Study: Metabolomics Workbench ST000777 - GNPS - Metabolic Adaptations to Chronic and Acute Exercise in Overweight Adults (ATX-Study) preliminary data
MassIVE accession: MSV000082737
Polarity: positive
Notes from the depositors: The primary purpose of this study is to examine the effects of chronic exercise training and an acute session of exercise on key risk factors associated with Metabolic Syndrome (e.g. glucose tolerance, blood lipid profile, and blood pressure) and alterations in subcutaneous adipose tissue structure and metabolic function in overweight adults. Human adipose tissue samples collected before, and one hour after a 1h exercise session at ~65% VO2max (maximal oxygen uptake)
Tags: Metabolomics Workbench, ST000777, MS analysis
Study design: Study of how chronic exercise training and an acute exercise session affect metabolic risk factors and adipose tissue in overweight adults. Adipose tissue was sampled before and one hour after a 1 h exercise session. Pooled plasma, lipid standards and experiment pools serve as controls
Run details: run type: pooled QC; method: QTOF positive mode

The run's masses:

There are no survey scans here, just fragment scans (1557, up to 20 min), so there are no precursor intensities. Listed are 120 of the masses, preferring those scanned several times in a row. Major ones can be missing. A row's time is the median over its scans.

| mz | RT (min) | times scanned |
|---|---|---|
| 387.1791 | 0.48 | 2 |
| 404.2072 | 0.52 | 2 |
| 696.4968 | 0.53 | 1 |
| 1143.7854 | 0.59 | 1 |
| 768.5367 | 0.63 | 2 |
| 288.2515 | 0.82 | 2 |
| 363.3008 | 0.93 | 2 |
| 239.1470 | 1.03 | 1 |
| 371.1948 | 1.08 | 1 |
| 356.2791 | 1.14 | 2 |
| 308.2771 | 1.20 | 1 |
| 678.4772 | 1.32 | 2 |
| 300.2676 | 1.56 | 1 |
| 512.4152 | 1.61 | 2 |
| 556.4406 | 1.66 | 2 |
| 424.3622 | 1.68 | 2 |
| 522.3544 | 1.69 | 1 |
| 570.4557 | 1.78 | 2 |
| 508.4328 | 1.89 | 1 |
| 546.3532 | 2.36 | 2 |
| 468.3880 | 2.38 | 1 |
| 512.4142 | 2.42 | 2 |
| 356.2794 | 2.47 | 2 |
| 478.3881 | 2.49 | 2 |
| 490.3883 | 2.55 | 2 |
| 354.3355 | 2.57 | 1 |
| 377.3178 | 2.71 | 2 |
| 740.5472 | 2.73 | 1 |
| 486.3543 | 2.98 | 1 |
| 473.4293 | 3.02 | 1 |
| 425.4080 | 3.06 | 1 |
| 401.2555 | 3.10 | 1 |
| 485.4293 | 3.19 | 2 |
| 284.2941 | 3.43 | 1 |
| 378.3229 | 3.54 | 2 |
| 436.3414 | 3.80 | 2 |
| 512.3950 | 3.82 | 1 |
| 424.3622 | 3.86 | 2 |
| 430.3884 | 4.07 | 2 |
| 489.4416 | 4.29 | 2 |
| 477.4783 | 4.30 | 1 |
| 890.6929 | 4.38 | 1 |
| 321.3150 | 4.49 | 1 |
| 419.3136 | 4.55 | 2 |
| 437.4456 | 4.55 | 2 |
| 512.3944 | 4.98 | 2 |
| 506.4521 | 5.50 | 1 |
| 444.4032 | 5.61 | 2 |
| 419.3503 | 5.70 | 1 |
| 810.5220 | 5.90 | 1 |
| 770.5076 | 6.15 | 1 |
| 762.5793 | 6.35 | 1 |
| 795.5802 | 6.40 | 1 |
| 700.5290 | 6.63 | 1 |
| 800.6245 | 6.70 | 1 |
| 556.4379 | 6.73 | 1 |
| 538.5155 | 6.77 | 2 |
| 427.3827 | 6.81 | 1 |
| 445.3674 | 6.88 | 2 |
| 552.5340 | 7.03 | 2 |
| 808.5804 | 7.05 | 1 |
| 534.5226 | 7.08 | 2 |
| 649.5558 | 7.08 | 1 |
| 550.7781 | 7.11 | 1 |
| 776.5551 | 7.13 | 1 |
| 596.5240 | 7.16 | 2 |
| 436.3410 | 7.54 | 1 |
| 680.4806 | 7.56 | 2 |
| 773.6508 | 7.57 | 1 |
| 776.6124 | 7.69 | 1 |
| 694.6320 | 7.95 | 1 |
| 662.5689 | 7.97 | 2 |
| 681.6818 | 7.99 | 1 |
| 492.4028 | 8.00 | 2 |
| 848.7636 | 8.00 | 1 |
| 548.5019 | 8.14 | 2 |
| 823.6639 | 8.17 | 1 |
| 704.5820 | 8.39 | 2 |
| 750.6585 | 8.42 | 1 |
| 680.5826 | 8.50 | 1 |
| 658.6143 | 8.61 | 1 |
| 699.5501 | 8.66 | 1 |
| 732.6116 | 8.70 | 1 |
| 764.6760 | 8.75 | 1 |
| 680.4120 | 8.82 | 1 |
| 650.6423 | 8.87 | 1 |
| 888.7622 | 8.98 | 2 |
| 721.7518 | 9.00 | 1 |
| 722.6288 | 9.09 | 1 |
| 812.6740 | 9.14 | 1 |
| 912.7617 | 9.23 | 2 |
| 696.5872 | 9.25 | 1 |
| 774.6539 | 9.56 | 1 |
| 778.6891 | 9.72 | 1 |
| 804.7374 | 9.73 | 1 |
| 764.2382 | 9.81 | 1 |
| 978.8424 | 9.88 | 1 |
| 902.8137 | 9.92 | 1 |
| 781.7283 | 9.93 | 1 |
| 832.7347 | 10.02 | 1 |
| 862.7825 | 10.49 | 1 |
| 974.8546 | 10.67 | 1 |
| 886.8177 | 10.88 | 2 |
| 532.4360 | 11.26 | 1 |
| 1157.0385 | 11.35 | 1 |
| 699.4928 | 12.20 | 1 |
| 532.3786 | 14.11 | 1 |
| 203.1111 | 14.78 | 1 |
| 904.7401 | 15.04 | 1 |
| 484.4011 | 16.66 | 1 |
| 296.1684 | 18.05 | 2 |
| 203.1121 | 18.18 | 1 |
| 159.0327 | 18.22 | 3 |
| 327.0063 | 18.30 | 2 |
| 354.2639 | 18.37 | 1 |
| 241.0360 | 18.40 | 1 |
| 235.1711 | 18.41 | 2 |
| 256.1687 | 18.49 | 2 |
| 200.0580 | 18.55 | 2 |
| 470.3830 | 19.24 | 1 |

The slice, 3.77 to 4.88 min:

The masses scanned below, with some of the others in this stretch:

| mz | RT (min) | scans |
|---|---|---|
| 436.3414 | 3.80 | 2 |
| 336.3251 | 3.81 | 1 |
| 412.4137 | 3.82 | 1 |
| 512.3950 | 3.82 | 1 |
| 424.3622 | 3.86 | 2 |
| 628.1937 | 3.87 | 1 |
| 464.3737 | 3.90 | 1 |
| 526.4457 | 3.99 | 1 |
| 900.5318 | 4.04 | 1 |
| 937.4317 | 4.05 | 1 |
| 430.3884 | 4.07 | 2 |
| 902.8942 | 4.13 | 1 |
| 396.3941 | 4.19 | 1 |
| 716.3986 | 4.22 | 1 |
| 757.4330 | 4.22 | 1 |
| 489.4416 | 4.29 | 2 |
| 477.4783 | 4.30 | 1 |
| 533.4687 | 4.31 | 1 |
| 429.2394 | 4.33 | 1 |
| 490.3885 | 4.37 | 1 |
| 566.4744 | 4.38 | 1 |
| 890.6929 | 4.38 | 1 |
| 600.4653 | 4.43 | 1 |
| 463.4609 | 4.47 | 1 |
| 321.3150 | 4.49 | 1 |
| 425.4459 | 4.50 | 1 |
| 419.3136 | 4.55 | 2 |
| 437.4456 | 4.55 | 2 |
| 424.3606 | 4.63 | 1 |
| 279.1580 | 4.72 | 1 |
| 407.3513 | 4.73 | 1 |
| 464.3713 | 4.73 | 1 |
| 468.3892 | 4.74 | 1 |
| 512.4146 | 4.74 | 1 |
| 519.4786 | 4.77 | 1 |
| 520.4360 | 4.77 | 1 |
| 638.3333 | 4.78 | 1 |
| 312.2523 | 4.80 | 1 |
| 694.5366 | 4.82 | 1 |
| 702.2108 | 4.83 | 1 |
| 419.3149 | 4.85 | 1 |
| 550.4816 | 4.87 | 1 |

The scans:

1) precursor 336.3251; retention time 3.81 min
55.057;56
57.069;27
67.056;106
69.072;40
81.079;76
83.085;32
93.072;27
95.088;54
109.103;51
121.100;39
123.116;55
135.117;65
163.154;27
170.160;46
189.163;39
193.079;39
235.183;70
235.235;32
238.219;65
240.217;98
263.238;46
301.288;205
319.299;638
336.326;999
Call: Ion formula C22H42NO+; adduct and structure open.
Peaks: m/z 57.069 C4H9+ | m/z 83.085 C6H11+ | m/z 135.117 C10H15+ | m/z 263.238 C18H31O+ loss of C4H11N | m/z 301.288 C22H37+ loss of H2O + NH3 | m/z 319.299 C22H39O+ loss of NH3 | m/z 336.326 precursor

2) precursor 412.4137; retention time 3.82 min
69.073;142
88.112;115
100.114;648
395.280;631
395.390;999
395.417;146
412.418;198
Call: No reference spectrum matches. No formula scored well. Mass differences fit NH3 to 395.390. Small ions: 88.112 C5H14N+.

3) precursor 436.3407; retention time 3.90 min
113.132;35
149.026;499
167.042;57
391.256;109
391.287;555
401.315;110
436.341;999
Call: Ion formula C26H46NO4+; adduct and structure open. This scan alone may not settle the call.

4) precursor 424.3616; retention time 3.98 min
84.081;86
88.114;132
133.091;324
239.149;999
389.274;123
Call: [M+NH4]+ of C22H46O6; a weak lead is Laureth-5, CCCCCCCCCCCCOCCOCCOCCOCCOCCO or something close to it.
Peaks: m/z 239.149 C10H23O6+

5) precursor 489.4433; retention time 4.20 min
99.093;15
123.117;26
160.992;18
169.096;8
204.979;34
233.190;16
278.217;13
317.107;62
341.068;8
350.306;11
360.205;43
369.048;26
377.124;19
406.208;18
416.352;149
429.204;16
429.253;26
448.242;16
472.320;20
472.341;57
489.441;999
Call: Ion formula probably C31H57N2O2+.

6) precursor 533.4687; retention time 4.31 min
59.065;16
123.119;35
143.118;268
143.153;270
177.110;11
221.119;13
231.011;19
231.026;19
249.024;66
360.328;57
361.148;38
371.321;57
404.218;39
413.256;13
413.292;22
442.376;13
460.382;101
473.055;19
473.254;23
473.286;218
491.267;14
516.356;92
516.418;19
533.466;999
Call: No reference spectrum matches. No formula scored well. Small ions: 143.153 C8H19N2+, 143.118 C7H15N2O+.

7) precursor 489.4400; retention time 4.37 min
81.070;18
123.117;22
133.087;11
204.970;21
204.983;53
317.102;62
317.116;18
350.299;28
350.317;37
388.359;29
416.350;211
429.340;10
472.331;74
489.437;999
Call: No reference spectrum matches. No formula scored well. Small ions: 133.087 C6H13O3+, 123.117 C9H15+, 81.070 C6H9+.

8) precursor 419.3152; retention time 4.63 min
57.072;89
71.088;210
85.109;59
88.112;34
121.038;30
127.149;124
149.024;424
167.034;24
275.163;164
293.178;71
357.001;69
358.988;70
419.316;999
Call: Ion formula C26H43O4+; adduct and structure open. This scan alone may not settle the call.
Peaks: m/z 127.149 C9H19+ | m/z 149.024 C8H5O3+ | m/z 167.034 C8H7O4+ | m/z 275.163 C17H23O3+ | m/z 419.316 precursor
Structure candidates for C26H42O4 [M+H]+, most likely first: bis(2,6-dimethylheptan-2-yl) benzene-1,2-dicarboxylate, CC(C)CCCC(C)(C)OC(=O)c1ccccc1C(=O)OC(C)(C)CCCC(C)C: 6% | bis(3,4,4-trimethylhexyl) benzene-1,2-dicarboxylate, CCC(C)(C)C(C)CCOC(=O)c1ccccc1C(=O)OCCC(C)C(C)(C)CC: 4% | bis(4,6-dimethylheptan-2-yl) benzene-1,2-dicarboxylate, CC(C)CC(C)CC(C)OC(=O)c1ccccc1C(=O)OC(C)CC(C)CC(C)C: 3% | Di(2-nonyl) phthalate, CCCCCCCC(C)OC(=O)c1ccccc1C(=O)OC(C)CCCCCCC: 3% | Di(2,6-dimethyl-4-heptyl) phthalate, CC(C)CC(CC(C)C)OC(=O)c1ccccc1C(=O)OC(CC(C)C)CC(C)C: 3% | none of these: 81%

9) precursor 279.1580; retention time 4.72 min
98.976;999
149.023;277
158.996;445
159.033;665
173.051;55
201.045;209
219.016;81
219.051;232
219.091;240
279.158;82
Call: Probably not a sample metabolite as such: calcium adduct ion, CaC10H27N2O4+.

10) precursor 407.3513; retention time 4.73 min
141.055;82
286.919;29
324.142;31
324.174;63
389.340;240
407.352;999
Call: Ion formula probably C26H47O3+.
Peaks: m/z 141.055 C7H9O3+ | m/z 389.340 C26H45O2+ loss of H2O | m/z 407.352 precursor

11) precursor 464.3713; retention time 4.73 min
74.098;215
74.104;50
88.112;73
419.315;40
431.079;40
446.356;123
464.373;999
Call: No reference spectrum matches. No formula scored well. Mass differences fit C2H7N to 419.315. Small ions: 88.112 C5H14N+.

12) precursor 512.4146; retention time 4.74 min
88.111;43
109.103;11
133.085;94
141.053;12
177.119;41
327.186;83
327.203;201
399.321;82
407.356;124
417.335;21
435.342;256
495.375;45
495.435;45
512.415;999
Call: Ion formula probably C26H58NO8+. This scan alone may not settle the call.

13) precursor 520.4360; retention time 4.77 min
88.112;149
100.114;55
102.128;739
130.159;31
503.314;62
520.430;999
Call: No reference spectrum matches. Ranked ion formulas (unconfirmed): C32H58NO4+ 0.23. Small ions: 102.128 C6H16N+, 88.112 C5H14N+.

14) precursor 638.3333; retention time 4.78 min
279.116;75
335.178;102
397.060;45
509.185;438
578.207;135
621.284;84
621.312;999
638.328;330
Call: Ion formula probably C33H54NO7P2+.
Peaks: m/z 397.060 C17H19O7P2+ | m/z 509.185 C25H35O7P2+ | m/z 621.312 C33H51O7P2+ loss of NH3
Structure candidates for C33H50O7P2 [M+NH4]+, most likely first: CC(C)(C)c1ccc(OP2OCC3(CO2)COP(=O)(Oc2ccc(C(C)(C)C)cc2C(C)(C)C)OC3)c(C(C)(C)C)c1: 39% | none of these: 61%

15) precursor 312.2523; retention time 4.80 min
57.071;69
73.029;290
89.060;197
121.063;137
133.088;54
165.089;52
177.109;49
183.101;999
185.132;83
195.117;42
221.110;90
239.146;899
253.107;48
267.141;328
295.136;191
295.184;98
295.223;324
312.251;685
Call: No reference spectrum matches. No formula scored well. Small ions: 89.060 C4H9O2+, 73.029 C3H5O2+.

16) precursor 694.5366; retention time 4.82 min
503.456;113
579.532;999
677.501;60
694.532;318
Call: Ion formula C37H77NO8P+; adduct and structure open.

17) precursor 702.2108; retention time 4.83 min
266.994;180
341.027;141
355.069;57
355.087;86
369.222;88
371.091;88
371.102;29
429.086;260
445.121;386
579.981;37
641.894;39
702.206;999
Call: Reads as siloxane background ion. This scan alone may not settle the call.

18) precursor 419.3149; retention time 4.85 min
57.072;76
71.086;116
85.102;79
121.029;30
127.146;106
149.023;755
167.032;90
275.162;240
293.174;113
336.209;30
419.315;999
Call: C26H43O4+; most likely C26H42O4 as [M+H]+. No structure assigned. Likely class: Benzene and substituted derivatives. This scan alone may not settle the call.
Peaks: m/z 71.086 C5H11+ | m/z 121.029 C7H5O2+ | m/z 149.023 C8H5O3+ | m/z 293.174 C17H25O4+ | m/z 419.315 precursor
Structure candidates for C26H42O4 [M+H]+, most likely first: Diisononyl phthalate, CC(C)CCCCCCOC(=O)c1ccccc1C(=O)OCCCCCCC(C)C: 29% | bis(2,6-dimethylheptan-2-yl) benzene-1,2-dicarboxylate, CC(C)CCCC(C)(C)OC(=O)c1ccccc1C(=O)OC(C)(C)CCCC(C)C: 3% | none of these: 68%

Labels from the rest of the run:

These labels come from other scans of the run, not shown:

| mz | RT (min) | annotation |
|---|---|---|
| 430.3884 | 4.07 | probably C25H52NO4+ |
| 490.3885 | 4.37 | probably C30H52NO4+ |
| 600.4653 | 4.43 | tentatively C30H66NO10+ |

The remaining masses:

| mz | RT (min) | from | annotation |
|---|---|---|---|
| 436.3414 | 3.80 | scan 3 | probably C26H46NO4+ |
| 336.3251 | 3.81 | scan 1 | C22H42NO+ |
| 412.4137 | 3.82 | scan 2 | unlabelled |
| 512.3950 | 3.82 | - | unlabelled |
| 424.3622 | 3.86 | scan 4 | tentatively Laureth-5 or an isomer, C22H46O6 [M+NH4]+, usually a lab contaminant |
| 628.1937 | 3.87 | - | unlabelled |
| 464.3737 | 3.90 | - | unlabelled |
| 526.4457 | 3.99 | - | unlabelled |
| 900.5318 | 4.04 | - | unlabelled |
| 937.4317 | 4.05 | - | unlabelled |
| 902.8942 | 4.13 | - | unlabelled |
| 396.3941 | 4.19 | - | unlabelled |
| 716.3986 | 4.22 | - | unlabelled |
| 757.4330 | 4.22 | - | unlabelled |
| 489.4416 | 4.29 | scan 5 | tentatively C31H57N2O2+ |
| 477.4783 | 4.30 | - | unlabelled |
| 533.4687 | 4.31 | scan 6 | unlabelled |
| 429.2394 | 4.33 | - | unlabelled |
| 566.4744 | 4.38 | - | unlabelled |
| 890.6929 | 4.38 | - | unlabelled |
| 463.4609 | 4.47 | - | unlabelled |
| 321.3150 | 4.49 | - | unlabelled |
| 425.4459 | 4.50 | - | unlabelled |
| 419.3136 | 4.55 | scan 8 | probably C26H43O4+ |
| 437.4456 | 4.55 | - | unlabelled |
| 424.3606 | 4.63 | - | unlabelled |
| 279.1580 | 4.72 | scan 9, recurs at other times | probably a calcium adduct ion (perhaps background, or a peak's tail) |
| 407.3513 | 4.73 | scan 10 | tentatively C26H47O3+ |
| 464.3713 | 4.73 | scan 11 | unlabelled |
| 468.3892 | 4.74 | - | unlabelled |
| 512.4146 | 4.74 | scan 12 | tentatively C26H58NO8+ |
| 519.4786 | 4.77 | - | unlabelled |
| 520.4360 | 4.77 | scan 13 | unlabelled |
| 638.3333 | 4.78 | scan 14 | tentatively C33H54NO7P2+ |
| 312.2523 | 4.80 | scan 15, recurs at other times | unlabelled (perhaps background, or a peak's tail) |
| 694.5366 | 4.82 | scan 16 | probably C37H77NO8P+ |
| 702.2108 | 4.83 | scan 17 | probably a siloxane background ion |
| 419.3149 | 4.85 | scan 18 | probably C26H42O4 [M+H]+ |
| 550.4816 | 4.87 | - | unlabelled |